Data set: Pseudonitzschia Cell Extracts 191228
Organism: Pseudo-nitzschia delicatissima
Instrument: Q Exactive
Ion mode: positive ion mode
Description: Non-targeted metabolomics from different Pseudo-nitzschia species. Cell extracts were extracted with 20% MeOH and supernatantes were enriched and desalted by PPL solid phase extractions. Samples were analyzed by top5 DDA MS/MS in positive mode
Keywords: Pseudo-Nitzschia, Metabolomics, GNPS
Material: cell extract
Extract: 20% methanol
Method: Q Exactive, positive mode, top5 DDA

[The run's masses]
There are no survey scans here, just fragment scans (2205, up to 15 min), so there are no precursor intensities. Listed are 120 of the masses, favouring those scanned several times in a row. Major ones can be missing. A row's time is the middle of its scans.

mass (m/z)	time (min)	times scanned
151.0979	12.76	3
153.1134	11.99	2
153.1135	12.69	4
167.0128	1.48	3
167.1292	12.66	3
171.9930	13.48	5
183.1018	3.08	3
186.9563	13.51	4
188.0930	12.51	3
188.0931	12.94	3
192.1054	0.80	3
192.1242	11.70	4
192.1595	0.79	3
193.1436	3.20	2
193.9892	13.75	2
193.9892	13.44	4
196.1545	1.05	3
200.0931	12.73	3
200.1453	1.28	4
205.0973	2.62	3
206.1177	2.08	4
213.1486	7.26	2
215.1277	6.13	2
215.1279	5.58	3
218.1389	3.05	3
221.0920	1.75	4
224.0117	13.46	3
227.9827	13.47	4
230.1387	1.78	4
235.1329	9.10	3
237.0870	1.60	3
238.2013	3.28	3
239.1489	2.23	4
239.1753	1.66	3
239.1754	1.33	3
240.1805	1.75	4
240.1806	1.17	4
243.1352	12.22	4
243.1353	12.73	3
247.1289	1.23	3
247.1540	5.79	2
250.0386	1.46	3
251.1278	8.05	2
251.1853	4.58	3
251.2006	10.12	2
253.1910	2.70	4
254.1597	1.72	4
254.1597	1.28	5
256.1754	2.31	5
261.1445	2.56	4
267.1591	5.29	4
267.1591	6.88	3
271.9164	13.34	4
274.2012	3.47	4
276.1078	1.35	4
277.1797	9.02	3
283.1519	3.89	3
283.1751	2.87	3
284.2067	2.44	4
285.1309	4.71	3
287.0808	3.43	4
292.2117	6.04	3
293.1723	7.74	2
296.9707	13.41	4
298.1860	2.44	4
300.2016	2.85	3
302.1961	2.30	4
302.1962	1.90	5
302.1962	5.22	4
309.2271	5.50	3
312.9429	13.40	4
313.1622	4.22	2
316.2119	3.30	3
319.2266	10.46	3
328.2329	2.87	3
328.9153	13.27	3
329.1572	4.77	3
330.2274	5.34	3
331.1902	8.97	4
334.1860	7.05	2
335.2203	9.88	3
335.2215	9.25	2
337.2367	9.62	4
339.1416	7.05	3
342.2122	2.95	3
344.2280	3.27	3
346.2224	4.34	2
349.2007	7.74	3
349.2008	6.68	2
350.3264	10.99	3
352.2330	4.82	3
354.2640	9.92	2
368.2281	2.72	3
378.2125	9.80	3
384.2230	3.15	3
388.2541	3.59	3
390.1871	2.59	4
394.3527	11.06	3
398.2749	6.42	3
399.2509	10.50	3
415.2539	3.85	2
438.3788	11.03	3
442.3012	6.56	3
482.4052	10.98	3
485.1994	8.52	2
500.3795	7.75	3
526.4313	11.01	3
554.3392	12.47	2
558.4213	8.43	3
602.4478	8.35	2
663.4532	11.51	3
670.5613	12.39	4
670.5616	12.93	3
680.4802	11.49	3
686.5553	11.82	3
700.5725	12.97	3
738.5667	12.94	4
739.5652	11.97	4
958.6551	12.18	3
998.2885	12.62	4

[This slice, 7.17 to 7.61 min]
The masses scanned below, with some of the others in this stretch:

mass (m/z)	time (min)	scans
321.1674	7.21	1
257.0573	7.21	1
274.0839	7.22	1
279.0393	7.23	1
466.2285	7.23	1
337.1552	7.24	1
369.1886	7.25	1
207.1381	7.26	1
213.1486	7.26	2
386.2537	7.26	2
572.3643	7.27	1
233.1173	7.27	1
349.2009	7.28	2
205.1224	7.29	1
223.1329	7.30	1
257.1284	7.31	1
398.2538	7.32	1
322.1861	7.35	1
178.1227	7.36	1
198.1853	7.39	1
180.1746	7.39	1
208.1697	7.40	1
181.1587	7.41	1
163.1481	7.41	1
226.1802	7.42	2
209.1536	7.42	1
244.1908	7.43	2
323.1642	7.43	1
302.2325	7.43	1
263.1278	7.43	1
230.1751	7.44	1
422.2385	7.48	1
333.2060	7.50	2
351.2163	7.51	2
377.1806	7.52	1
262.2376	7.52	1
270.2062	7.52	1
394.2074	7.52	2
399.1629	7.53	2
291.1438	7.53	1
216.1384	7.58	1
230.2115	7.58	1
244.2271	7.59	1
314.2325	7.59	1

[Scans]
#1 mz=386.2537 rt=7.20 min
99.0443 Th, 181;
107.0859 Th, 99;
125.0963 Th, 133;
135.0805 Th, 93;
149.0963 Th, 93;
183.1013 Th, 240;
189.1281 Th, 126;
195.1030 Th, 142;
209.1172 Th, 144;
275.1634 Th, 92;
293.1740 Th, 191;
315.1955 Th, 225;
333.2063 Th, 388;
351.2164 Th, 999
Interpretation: Tentative composition C20H36NO6+. (p = 0.85).
Peak formulas, by exact mass: 99.0443: C5H7O2+ | 107.0859: C8H11+ | 125.0963: C8H13O+ | 135.0805: C9H11O+ | 149.0963: C10H13O+ | 183.1013: C10H15O3+ | 189.1281: C13H17O+ | 195.1030: C11H15O3+ | 209.1172: C12H17O3+ | 315.1955: C20H27O3+ | 333.2063: C20H29O4+ loss of 2 H2O + NH3 | 351.2164: C20H31O5+ loss of H2O + NH3

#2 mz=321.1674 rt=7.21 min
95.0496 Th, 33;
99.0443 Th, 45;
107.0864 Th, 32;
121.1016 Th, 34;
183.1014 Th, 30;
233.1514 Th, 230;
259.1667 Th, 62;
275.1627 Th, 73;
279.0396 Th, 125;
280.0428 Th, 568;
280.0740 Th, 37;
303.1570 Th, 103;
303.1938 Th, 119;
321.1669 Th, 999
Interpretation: Tentative composition C16H26NaO5+. This spectrum alone may not be enough to confirm it.

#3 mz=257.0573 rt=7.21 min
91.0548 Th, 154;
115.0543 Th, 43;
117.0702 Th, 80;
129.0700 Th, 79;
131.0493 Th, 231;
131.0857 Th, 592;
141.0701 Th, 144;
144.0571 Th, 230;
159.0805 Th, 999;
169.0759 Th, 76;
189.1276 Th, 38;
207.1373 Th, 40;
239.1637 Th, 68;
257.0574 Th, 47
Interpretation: Tentative composition C11H14O5P+. (p = 0.61).
Peak formulas, by exact mass: 91.0548: C7H7+ | 115.0543: C9H7+ | 117.0702: C9H9+ | 129.0700: C10H9+ | 131.0493: C9H7O+ | 131.0857: C10H11+ | 141.0701: C11H9+ | 144.0571: C10H8O+• | 159.0805: C11H11O+ loss of H3PO4 | 257.0574: C11H14O5P+ precursor

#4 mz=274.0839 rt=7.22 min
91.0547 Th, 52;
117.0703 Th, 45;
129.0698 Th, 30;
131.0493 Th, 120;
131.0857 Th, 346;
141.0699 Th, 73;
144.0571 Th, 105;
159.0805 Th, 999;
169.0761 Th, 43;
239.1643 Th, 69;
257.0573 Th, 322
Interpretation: Tentative composition C11H17NO5P+. (p = 0.63).
Peak formulas, by exact mass: 91.0547: C7H7+ | 117.0703: C9H9+ | 131.0493: C9H7O+ | 131.0857: C10H11+ | 141.0699: C11H9+ | 257.0573: C11H14O5P+ loss of NH3

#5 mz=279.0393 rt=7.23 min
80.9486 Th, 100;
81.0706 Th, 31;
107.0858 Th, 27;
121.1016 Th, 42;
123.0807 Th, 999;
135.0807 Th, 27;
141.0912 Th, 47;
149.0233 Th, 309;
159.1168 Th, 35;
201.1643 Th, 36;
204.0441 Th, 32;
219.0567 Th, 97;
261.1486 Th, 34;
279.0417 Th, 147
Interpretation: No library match. Formula: undetermined. By mass alone: 149.0233 C8H5O3+.

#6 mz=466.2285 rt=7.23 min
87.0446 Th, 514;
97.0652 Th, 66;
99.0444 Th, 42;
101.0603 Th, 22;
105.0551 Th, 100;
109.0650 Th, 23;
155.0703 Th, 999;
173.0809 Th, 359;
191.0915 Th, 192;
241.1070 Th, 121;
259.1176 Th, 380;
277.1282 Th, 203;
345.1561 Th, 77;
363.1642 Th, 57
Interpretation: [M+NH4]+ of C20H32O11, probably CC(O)CC(=O)OC(C)CC(=O)OC(C)CC(=O)OC(C)CC(=O)OC(C)CC(=O)O. (p = 0.73). Likely class: Carboxylic acids and derivatives.
Peak formulas, by exact mass: 87.0446: C4H7O2+ | 97.0652: C6H9O+ | 99.0444: C5H7O2+ | 105.0551: C4H9O3+ | 155.0703: C8H11O3+ | 173.0809: C8H13O4+ | 191.0915: C8H15O5+ | 241.1070: C12H17O5+ | 259.1176: C12H19O6+ | 277.1282: C12H21O7+ | 345.1561: C16H25O8+
Structure candidates for C20H32O11 [M+NH4]+, most likely first: 73% CC(O)CC(=O)OC(C)CC(=O)OC(C)CC(=O)OC(C)CC(=O)OC(C)CC(=O)O | 27% not listed

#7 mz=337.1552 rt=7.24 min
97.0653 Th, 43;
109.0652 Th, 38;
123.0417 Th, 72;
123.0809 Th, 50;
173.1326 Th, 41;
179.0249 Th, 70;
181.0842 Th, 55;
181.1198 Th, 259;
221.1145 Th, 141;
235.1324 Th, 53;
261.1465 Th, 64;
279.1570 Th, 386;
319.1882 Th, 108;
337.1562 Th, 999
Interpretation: Tentative composition C15H26N2NaO3S+. This ion alone may not settle the call. (p = 0.63).
Peak formulas, by exact mass: 97.0653: C6H9O+ | 109.0652: C7H9O+ | 123.0417: C5H8NaO2+ | 123.0809: C8H11O+ | 173.1326: C13H17+ | 181.0842: C8H14NaO3+ | 181.1198: C9H18NaO2+ | 221.1145: C11H18NaO3+ | 261.1465: C14H22NaO3+ loss of CH4N2S | 337.1562: C15H26N2NaO3S+ precursor

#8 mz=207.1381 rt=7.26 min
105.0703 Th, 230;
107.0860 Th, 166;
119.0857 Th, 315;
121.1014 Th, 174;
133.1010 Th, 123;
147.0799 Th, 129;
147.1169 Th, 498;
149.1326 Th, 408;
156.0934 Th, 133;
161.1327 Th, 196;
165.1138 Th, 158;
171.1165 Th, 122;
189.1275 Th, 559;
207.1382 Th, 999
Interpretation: Ion C13H19O2+, likely [M+H]+ of C13H18O2; structure open. (p = 0.74).
Peak formulas, by exact mass: 105.0703: C8H9+ | 107.0860: C8H11+ | 119.0857: C9H11+ loss of C4H8O2 | 121.1014: C9H13+ loss of C4H6O2 | 133.1010: C10H13+ loss of C3H6O2 | 147.0799: C10H11O+ loss of C3H8O | 147.1169: C11H15+ loss of C2H4O2 | 149.1326: C11H17+ loss of C2H2O2 | 156.0934: C12H12+• | 161.1327: C12H17+ loss of CH2O2 | 171.1165: C13H15+ loss of 2 H2O | 189.1275: C13H17O+ loss of H2O | 207.1382: C13H19O2+ precursor
Structure candidates for C13H18O2 [M+H]+, most likely first: 5% CC1=CCC2(O1)C(C)=CC(=O)CC2(C)C | 5% 4-Oxo-b-ionone, CC(=O)C=CC1=C(C)C(=O)CCC1(C)C | 5% 3,5,5-trimethyl-4-[(E)-3-oxobut-1-enyl]cyclohex-2-en-1-one, CC(=O)C=CC1C(C)=CC(=O)CC1(C)C | 3% C=C1C=CCC(C)(C)C1(O)C=CC(C)=O | 82% not listed

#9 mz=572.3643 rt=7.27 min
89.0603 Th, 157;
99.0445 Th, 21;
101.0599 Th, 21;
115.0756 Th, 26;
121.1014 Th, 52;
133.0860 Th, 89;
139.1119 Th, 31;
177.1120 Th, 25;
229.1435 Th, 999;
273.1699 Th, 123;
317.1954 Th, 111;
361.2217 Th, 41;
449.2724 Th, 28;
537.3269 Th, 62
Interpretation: [M+NH4]+ of C26H50O12; best candidate, uncertain: O=C(CCCCCCCCC(=O)OCCOCCOCCOCCO)OCCOCCOCCOCCO. (p = 0.66).
Peak formulas, by exact mass: 89.0603: C4H9O2+ | 121.1014: C9H13+ | 133.0860: C6H13O3+ | 229.1435: C12H21O4+ | 273.1699: C14H25O5+ | 537.3269: C26H49O11+ loss of H2O + NH3
Structure candidates for C26H50O12 [M+NH4]+, most likely first: 66% O=C(CCCCCCCCC(=O)OCCOCCOCCOCCO)OCCOCCOCCOCCO | 34% not listed

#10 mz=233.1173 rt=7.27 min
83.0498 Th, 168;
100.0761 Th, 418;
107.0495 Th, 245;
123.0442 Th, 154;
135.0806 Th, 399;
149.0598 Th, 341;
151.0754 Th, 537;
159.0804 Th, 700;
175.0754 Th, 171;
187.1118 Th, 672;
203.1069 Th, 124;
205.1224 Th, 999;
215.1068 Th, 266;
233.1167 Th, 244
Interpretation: Composition C14H17O3+; not identified further. (p = 1.00).
Peak formulas, by exact mass: 83.0498: C5H7O+ | 107.0495: C7H7O+ | 123.0442: C7H7O2+ | 135.0806: C9H11O+ loss of C5H6O2 | 149.0598: C9H9O2+ loss of C5H8O | 151.0754: C9H11O2+ loss of C5H6O | 159.0804: C11H11O+ loss of C3H6O2 | 175.0754: C11H11O2+ loss of C3H6O | 187.1118: C13H15O+ loss of CH2O2 | 203.1069: C13H15O2+ loss of CH2O | 205.1224: C13H17O2+ loss of CO | 215.1068: C14H15O2+ loss of H2O | 233.1167: C14H17O3+ precursor
Structure candidates for C14H18O4 [M+H-H2O]+, most likely first: 13% 2-(4-ethoxyphenyl)oxane-3-carboxylic acid, CCOc1ccc(C2OCCCC2C(=O)O)cc1 | 87% not listed

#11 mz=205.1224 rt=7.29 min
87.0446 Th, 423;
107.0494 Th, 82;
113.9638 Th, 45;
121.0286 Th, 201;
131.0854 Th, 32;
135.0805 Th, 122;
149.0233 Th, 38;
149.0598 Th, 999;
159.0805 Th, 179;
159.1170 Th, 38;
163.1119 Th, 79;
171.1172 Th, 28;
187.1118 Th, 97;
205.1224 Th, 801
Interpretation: Composition C13H17O2+; not identified further. (p = 0.99).
Peak formulas, by exact mass: 87.0446: C4H7O2+ | 107.0494: C7H7O+ loss of C6H10O | 121.0286: C7H5O2+ loss of C6H12 | 135.0805: C9H11O+ loss of C4H6O | 149.0598: C9H9O2+ loss of C4H8 | 159.0805: C11H11O+ loss of C2H6O | 163.1119: C11H15O+ loss of C2H2O | 187.1118: C13H15O+ loss of H2O | 205.1224: C13H17O2+ precursor

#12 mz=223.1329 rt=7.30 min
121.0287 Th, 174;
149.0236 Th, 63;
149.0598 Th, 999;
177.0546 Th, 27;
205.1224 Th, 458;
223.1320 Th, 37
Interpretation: Composition C13H19O3+; not identified further. (p = 1.00).
Peak formulas, by exact mass: 121.0287: C7H5O2+ | 149.0598: C9H9O2+ loss of C4H10O | 205.1224: C13H17O2+ loss of H2O | 223.1320: C13H19O3+ precursor

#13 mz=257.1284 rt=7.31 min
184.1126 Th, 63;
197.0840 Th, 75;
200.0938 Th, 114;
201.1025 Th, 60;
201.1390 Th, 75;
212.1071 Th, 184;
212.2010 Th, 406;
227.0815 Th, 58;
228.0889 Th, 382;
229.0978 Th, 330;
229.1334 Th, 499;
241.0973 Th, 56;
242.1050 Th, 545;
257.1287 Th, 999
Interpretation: Composition C15H17N2O2+; not identified further. (p = 1.00).
Peak formulas, by exact mass: 184.1126: C13H14N+ loss of C2H3NO2 | 197.0840: C13H11NO+• | 201.1025: C12H13N2O+ loss of C3H4O | 201.1390: C13H17N2+ loss of C2O2 | 212.1071: C14H14NO+ loss of CH3NO | 227.0815: C13H11N2O2+ loss of C2H6 | 228.0889: C13H12N2O2+• | 229.0978: C13H13N2O2+ loss of C2H4 | 229.1334: C14H17N2O+ loss of CO | 241.0973: C14H13N2O2+ loss of CH4 | 242.1050: C14H14N2O2+• | 257.1287: C15H17N2O2+ precursor

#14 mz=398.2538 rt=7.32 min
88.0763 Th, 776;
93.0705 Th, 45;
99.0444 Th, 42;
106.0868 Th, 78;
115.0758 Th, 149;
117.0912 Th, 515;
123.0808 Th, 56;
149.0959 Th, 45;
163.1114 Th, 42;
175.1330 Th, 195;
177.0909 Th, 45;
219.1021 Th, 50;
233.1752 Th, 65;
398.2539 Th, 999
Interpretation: Tentative composition C21H36NO6+. (p = 0.81).
Peak formulas, by exact mass: 88.0763: C4H10NO+ | 93.0705: C7H9+ | 99.0444: C5H7O2+ | 106.0868: C4H12NO2+ | 115.0758: C6H11O2+ | 117.0912: C6H13O2+ | 123.0808: C8H11O+ | 149.0959: C10H13O+ | 163.1114: C11H15O+ | 175.1330: C9H19O3+ | 177.0909: C11H13O2+ | 233.1752: C12H25O4+ | 398.2539: C21H36NO6+ precursor

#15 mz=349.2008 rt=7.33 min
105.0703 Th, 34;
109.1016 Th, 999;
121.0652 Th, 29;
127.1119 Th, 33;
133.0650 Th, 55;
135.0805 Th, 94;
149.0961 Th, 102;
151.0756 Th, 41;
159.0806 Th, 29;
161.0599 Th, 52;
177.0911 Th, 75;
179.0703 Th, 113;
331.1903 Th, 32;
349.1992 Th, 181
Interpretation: Ion C20H29O5+, likely [M+H]+ of C20H28O5; structure open. (p = 0.75).
Peak formulas, by exact mass: 109.1016: C8H13+ | 133.0650: C9H9O+ | 135.0805: C9H11O+ | 149.0961: C10H13O+ | 151.0756: C9H11O2+ | 161.0599: C10H9O2+ | 177.0911: C11H13O2+ | 179.0703: C10H11O3+ | 349.1992: C20H29O5+ precursor

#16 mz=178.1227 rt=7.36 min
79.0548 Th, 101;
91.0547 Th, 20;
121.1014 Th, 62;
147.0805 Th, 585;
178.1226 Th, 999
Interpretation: Composition C11H16NO+; not identified further. (p = 1.00).
Peak formulas, by exact mass: 79.0548: C6H7+ loss of C5H9NO | 121.1014: C9H13+ loss of C2H3NO | 147.0805: C10H11O+ loss of CH5N | 178.1226: C11H16NO+ precursor

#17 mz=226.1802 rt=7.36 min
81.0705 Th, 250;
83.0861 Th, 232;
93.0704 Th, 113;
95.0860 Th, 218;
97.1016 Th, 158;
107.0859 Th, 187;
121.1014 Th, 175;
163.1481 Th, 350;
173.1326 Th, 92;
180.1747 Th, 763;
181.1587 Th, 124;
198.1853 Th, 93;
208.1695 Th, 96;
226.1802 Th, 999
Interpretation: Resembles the [M+H-H2O]+ spectrum of Brassylic acid (O=C(O)CCCCCCCCCCCC(=O)O, m/z 227.1642); the precursor differs by +HN -O. That gives C13H24NO2+. Likely change: O replaced by NH (such as acid to amide). Treat the relationship as a lead only.
Peak formulas, by exact mass: 81.0705: C6H9+ | 83.0861: C6H11+ | 93.0704: C7H9+ | 95.0860: C7H11+ | 97.1016: C7H13+ | 107.0859: C8H11+ | 121.1014: C9H13+ | 163.1481: C12H19+ loss of CH5NO2 | 173.1326: C13H17+ loss of 2 H2O + NH3 | 180.1747: C12H22N+ loss of CH2O2 | 181.1587: C12H21O+ loss of CH3NO | 208.1695: C13H22NO+ loss of H2O | 226.1802: C13H24NO2+ precursor

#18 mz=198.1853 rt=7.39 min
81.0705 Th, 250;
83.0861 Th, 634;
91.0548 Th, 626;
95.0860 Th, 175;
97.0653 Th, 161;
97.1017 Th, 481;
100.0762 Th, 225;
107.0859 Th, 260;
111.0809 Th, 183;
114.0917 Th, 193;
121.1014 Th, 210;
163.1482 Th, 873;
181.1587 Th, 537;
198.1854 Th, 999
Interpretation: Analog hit: 3-hydroxylauric acid | CCCCCCCCCC(O)CC(=O)O | [M+H-H2O]+ | delta -0.9840 | +HN -O. Ion formula C12H24NO+. Suggests O replaced by NH (such as acid to amide). The link is tentative.
Peak formulas, by exact mass: 81.0705: C6H9+ | 83.0861: C6H11+ | 95.0860: C7H11+ | 97.0653: C6H9O+ | 97.1017: C7H13+ | 100.0762: C5H10NO+ loss of C7H14 | 107.0859: C8H11+ | 111.0809: C7H11O+ loss of C5H13N | 114.0917: C6H12NO+ loss of C6H12 | 121.1014: C9H13+ | 163.1482: C12H19+ loss of H2O + NH3 | 181.1587: C12H21O+ loss of NH3 | 198.1854: C12H24NO+ precursor

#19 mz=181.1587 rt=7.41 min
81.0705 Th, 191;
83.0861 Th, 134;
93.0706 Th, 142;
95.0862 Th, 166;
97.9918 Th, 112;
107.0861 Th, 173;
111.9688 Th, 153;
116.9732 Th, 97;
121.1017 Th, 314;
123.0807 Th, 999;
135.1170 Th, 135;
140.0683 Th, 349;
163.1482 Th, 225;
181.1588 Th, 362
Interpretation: Composition C12H21O+; not identified further. (p = 1.00).
Peak formulas, by exact mass: 81.0705: C6H9+ | 83.0861: C6H11+ loss of C6H10O | 93.0706: C7H9+ loss of C5H12O | 95.0862: C7H11+ loss of C5H10O | 107.0861: C8H11+ loss of C4H10O | 121.1017: C9H13+ loss of C3H8O | 123.0807: C8H11O+ loss of C4H10 | 135.1170: C10H15+ loss of C2H6O | 163.1482: C12H19+ loss of H2O | 181.1588: C12H21O+ precursor

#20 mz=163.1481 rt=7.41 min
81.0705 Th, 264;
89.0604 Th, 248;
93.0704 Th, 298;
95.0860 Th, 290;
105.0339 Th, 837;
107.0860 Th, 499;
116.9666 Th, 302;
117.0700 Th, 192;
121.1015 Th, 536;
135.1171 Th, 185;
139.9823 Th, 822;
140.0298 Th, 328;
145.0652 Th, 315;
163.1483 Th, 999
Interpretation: Composition C12H19+; not identified further. May be an in-source fragment.

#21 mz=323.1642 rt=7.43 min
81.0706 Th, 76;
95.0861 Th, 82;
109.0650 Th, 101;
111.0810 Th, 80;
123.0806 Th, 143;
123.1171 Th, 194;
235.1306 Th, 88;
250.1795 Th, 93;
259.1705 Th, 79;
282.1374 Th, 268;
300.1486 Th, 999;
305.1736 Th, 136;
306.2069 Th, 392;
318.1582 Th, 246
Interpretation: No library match. Formula: undetermined. By mass alone: 123.1171 C9H15+, 123.0806 C8H11O+, 111.0810 C7H11O+, 109.0650 C7H9O+, 95.0861 C7H11+.

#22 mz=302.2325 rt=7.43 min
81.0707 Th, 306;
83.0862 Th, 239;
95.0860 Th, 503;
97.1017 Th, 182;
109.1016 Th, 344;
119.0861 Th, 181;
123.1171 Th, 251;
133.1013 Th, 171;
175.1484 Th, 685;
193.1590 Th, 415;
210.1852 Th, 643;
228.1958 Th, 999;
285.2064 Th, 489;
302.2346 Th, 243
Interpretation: Composition C16H32NO4+; not identified further. (p = 0.93).
Peak formulas, by exact mass: 81.0707: C6H9+ | 83.0862: C6H11+ | 95.0860: C7H11+ | 97.1017: C7H13+ | 109.1016: C8H13+ | 119.0861: C9H11+ | 123.1171: C9H15+ | 133.1013: C10H13+ | 175.1484: C13H19+ | 193.1590: C13H21O+ | 210.1852: C13H24NO+ loss of C3H8O3 | 228.1958: C13H26NO2+ loss of C3H6O2 | 285.2064: C16H29O4+ loss of NH3 | 302.2346: C16H32NO4+ precursor

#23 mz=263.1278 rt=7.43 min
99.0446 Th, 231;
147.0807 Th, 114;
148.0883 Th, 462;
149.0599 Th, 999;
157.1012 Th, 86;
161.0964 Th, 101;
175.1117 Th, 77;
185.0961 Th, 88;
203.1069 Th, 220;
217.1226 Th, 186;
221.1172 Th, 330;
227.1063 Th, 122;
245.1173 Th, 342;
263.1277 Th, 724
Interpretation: Composition C15H19O4+; not identified further. (p = 1.00).
Peak formulas, by exact mass: 99.0446: C5H7O2+ | 147.0807: C10H11O+ | 148.0883: C10H12O+• | 149.0599: C9H9O2+ | 157.1012: C12H13+ | 161.0964: C11H13O+ | 175.1117: C12H15O+ loss of C3H4O3 | 185.0961: C13H13O+ loss of C2H6O3 | 203.1069: C13H15O2+ loss of C2H4O2 | 217.1226: C14H17O2+ loss of CH2O2 | 221.1172: C13H17O3+ loss of C2H2O | 227.1063: C15H15O2+ loss of 2 H2O | 245.1173: C15H17O3+ loss of H2O | 263.1277: C15H19O4+ precursor

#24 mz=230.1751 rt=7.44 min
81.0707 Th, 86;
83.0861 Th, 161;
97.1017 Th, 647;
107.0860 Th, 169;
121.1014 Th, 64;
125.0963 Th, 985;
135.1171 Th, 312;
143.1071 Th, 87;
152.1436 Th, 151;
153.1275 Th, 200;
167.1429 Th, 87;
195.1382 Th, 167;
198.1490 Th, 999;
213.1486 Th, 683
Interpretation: Composition C12H24NO3+; not identified further. (p = 1.00).
Peak formulas, by exact mass: 81.0707: C6H9+ | 83.0861: C6H11+ | 97.1017: C7H13+ | 107.0860: C8H11+ | 121.1014: C9H13+ | 125.0963: C8H13O+ | 135.1171: C10H15+ | 143.1071: C8H15O2+ loss of C4H9NO | 152.1436: C10H18N+ loss of C2H6O3 | 153.1275: C10H17O+ loss of C2H7NO2 | 167.1429: C11H19O+ loss of CH5NO2 | 195.1382: C12H19O2+ loss of H2O + NH3 | 198.1490: C11H20NO2+ loss of CH4O | 213.1486: C12H21O3+ loss of NH3

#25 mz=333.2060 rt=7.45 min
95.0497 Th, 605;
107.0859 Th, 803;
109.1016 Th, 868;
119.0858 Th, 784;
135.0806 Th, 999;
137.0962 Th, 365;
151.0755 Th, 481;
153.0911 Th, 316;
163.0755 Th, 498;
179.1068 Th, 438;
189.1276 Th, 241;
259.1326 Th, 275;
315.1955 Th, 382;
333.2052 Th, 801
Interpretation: Composition C20H29O4+; not identified further. (p = 1.00).
Peak formulas, by exact mass: 95.0497: C6H7O+ | 107.0859: C8H11+ | 109.1016: C8H13+ | 119.0858: C9H11+ | 135.0806: C9H11O+ | 137.0962: C9H13O+ | 151.0755: C9H11O2+ | 153.0911: C9H13O2+ | 163.0755: C10H11O2+ | 179.1068: C11H15O2+ | 189.1276: C13H17O+ | 259.1326: C16H19O3+ loss of C4H10O | 315.1955: C20H27O3+ loss of H2O | 333.2052: C20H29O4+ precursor

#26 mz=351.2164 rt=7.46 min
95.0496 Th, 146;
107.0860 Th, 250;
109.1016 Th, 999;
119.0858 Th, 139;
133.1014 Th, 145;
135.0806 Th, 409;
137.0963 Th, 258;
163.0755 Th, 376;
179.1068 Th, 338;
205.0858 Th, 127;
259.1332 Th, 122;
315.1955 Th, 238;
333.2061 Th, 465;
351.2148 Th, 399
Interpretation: Composition C20H31O5+; not identified further. (p = 1.00).
Peak formulas, by exact mass: 95.0496: C6H7O+ | 107.0860: C8H11+ | 109.1016: C8H13+ | 119.0858: C9H11+ | 133.1014: C10H13+ | 135.0806: C9H11O+ | 137.0963: C9H13O+ | 163.0755: C10H11O2+ | 179.1068: C11H15O2+ | 205.0858: C12H13O3+ | 315.1955: C20H27O3+ loss of 2 H2O | 333.2061: C20H29O4+ loss of H2O | 351.2148: C20H31O5+ precursor

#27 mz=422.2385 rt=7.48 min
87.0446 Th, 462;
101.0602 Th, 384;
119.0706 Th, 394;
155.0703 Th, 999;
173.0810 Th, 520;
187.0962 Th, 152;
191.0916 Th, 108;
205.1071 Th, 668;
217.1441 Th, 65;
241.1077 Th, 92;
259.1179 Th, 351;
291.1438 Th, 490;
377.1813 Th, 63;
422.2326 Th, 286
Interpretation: Ion C19H36NO9+, likely [M+NH4]+ of C19H32O9; structure open. (p = 0.93).
Peak formulas, by exact mass: 87.0446: C4H7O2+ | 101.0602: C5H9O2+ | 119.0706: C5H11O3+ | 155.0703: C8H11O3+ | 173.0810: C8H13O4+ | 187.0962: C9H15O4+ | 191.0916: C8H15O5+ | 205.1071: C9H17O5+ | 217.1441: C11H21O4+ | 259.1179: C12H19O6+ | 291.1438: C13H23O7+ | 377.1813: C17H29O9+ loss of C2H7N

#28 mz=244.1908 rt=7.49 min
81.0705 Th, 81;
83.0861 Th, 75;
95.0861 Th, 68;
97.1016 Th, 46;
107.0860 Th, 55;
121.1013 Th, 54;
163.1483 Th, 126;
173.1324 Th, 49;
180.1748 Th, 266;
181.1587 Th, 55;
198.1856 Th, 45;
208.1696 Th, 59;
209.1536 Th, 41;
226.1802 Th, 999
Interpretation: Ion C13H26NO3+, likely [M+H]+ of C13H25NO3; structure open. (p = 0.98).
Peak formulas, by exact mass: 81.0705: C6H9+ | 83.0861: C6H11+ | 95.0861: C7H11+ | 97.1016: C7H13+ | 107.0860: C8H11+ | 121.1013: C9H13+ | 163.1483: C12H19+ | 173.1324: C13H17+ | 180.1748: C12H22N+ loss of CH2O2 + H2O | 181.1587: C12H21O+ loss of CH5NO2 | 198.1856: C12H24NO+ loss of CH2O2 | 208.1696: C13H22NO+ loss of 2 H2O | 209.1536: C13H21O2+ loss of H2O + NH3 | 226.1802: C13H24NO2+ loss of H2O
Structure candidates for C13H25NO3 [M+H]+, most likely first: 21% 13-amino-13-oxotridecanoic acid, NC(=O)CCCCCCCCCCCC(=O)O (in silico) | 79% not listed

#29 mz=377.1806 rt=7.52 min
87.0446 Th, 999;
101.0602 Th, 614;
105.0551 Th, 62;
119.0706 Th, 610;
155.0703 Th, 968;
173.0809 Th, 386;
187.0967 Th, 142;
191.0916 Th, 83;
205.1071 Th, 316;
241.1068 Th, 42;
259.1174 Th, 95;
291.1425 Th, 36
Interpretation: Ion C17H29O9+, likely [M+H]+ of C17H28O9; structure open. (p = 0.98).
Peak formulas, by exact mass: 87.0446: C4H7O2+ | 101.0602: C5H9O2+ | 105.0551: C4H9O3+ | 119.0706: C5H11O3+ | 155.0703: C8H11O3+ | 173.0809: C8H13O4+ | 187.0967: C9H15O4+ | 191.0916: C8H15O5+ | 205.1071: C9H17O5+ | 241.1068: C12H17O5+ | 259.1174: C12H19O6+

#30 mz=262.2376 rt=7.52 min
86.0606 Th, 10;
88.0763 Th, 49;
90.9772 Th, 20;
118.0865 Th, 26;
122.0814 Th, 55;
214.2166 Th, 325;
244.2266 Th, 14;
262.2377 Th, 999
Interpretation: Composition C14H32NO3+; not identified further. (p = 0.98).
Peak formulas, by exact mass: 88.0763: C4H10NO+ | 118.0865: C5H12NO2+ | 122.0814: C4H12NO3+ | 214.2166: C13H28NO+ loss of CH4O2 | 262.2377: C14H32NO3+ precursor

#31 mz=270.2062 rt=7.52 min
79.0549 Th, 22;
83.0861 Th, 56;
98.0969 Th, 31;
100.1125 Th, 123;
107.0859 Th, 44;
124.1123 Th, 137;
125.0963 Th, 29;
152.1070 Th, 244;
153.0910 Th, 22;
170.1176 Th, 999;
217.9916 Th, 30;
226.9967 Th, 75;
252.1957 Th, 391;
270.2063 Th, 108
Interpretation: Ion C15H28NO3+, likely [M+H]+ of C15H27NO3; structure open. (p = 0.98).
Peak formulas, by exact mass: 83.0861: C6H11+ | 100.1125: C6H14N+ | 107.0859: C8H11+ | 124.1123: C8H14N+ | 152.1070: C9H14NO+ | 170.1176: C9H16NO2+ | 252.1957: C15H26NO2+ loss of H2O | 270.2063: C15H28NO3+ precursor

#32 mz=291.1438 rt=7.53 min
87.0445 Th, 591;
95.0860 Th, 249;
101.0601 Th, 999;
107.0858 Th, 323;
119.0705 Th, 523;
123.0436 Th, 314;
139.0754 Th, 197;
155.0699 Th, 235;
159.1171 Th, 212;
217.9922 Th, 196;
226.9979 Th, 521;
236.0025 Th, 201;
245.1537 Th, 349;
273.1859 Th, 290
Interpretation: Tentative composition C13H23O7+. (p = 0.60).
Peak formulas, by exact mass: 87.0445: C4H7O2+ | 95.0860: C7H11+ | 101.0601: C5H9O2+ | 107.0858: C8H11+ | 119.0705: C5H11O3+ | 123.0436: C7H7O2+ | 139.0754: C8H11O2+ | 155.0699: C8H11O3+ | 159.1171: C12H15+

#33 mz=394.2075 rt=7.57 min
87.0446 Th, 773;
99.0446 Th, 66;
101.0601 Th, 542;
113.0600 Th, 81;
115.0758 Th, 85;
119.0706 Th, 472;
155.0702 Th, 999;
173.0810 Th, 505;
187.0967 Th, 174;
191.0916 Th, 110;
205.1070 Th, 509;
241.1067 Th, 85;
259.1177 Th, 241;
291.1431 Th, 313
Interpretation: Elutes with scan 29, and together they fit one molecule, C17H28O9, as [M+H]+ there and [M+NH4]+ here. The ion is then C17H32NO9+.
Peak formulas, by exact mass: 87.0446: C4H7O2+ | 99.0446: C5H7O2+ | 101.0601: C5H9O2+ | 113.0600: C6H9O2+ | 115.0758: C6H11O2+ | 119.0706: C5H11O3+ | 155.0702: C8H11O3+ | 173.0810: C8H13O4+ | 187.0967: C9H15O4+ | 191.0916: C8H15O5+ | 205.1070: C9H17O5+ | 259.1177: C12H19O6+

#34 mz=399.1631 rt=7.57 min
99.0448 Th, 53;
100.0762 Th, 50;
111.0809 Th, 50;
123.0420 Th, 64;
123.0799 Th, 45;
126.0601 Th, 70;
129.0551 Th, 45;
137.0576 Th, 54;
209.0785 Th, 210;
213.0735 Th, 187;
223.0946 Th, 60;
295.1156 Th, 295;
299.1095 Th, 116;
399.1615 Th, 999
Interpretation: Elutes with scan 29, and the two masses fit one molecule, C17H28O9, as [M+H]+ there and [M+Na]+ here. So this ion is probably C17H28NaO9+.
Peak formulas, by exact mass: 99.0448: C5H7O2+ | 111.0809: C7H11O+ | 123.0420: C5H8NaO2+ | 123.0799: C8H11O+ | 129.0551: C6H9O3+ | 137.0576: C6H10NaO2+ | 209.0785: C9H14NaO4+ | 213.0735: C8H14NaO5+ | 223.0946: C10H16NaO4+ | 295.1156: C13H20NaO6+ | 399.1615: C17H28NaO9+ precursor
Structure candidates for C17H28O9 [M+Na]+, most likely first: 16% COC(=O)CC(C)OC(=O)CC(C)OC(=O)CC(C)OC(=O)CC(C)O (in silico) | 84% not listed

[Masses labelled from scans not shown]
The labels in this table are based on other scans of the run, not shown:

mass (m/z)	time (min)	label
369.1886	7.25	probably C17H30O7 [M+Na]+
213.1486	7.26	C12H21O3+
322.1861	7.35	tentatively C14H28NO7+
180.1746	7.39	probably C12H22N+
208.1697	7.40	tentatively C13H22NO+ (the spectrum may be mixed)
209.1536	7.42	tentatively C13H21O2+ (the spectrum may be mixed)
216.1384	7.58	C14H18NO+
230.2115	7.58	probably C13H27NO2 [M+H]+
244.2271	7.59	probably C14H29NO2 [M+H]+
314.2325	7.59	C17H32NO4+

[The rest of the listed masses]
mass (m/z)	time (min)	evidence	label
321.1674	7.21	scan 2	tentatively C16H26NaO5+
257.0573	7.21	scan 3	tentatively C11H14O5P+
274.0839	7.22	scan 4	tentatively C11H17NO5P+
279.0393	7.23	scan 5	unlabelled
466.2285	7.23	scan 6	likely CC(O)CC(=O)OC(C)CC(=O)OC(C)CC(=O)OC(C)CC(=O)OC(C)CC(=O)O, C20H32O11 [M+NH4]+
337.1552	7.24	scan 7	tentatively C15H26N2NaO3S+
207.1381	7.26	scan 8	probably C13H18O2 [M+H]+
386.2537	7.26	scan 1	tentatively C20H36NO6+
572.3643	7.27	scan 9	tentatively O=C(CCCCCCCCC(=O)OCCOCCOCCOCCO)OCCOCCOCCOCCO, C26H50O12 [M+NH4]+, usually a lab contaminant
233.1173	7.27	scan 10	C14H17O3+
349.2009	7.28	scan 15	probably C20H28O5 [M+H]+
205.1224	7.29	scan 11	C13H17O2+
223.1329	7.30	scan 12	C13H19O3+
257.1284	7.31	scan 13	C15H17N2O2+
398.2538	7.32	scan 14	tentatively C21H36NO6+
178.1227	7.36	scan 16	C11H16NO+
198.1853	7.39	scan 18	C12H24NO+
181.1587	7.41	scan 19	C12H21O+
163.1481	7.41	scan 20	probably C12H19+
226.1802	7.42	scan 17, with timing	probably [M+H-H2O]+ of the molecule that gives 244.1908 (C13H25NO3)
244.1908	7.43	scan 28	probably C13H25NO3 [M+H]+
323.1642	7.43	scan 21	unlabelled
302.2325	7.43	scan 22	C16H32NO4+
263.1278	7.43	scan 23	C15H19O4+
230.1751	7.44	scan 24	C12H24NO3+
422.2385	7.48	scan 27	probably C19H32O9 [M+NH4]+
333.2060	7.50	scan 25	C20H29O4+
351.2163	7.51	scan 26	C20H31O5+
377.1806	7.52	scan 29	probably C17H28O9 [M+H]+
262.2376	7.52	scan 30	C14H32NO3+
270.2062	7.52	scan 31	probably C15H27NO3 [M+H]+
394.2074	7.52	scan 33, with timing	probably [M+NH4]+ of the molecule that gives 377.1806 (C17H28O9)
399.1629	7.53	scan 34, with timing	probably [M+Na]+ of the molecule that gives 377.1806 (C17H28O9)
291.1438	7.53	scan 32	tentatively C13H23O7+

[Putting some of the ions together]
- At 7.43 min, 2 masses probably come from one molecule, C13H25NO3: 244.1908 [M+H]+ and 226.1802 [M+H-H2O]+.
- At 7.52 min, 3 masses probably come from one molecule, C17H28O9: 377.1806 [M+H]+, 399.1629 [M+Na]+ and 394.2074 [M+NH4]+.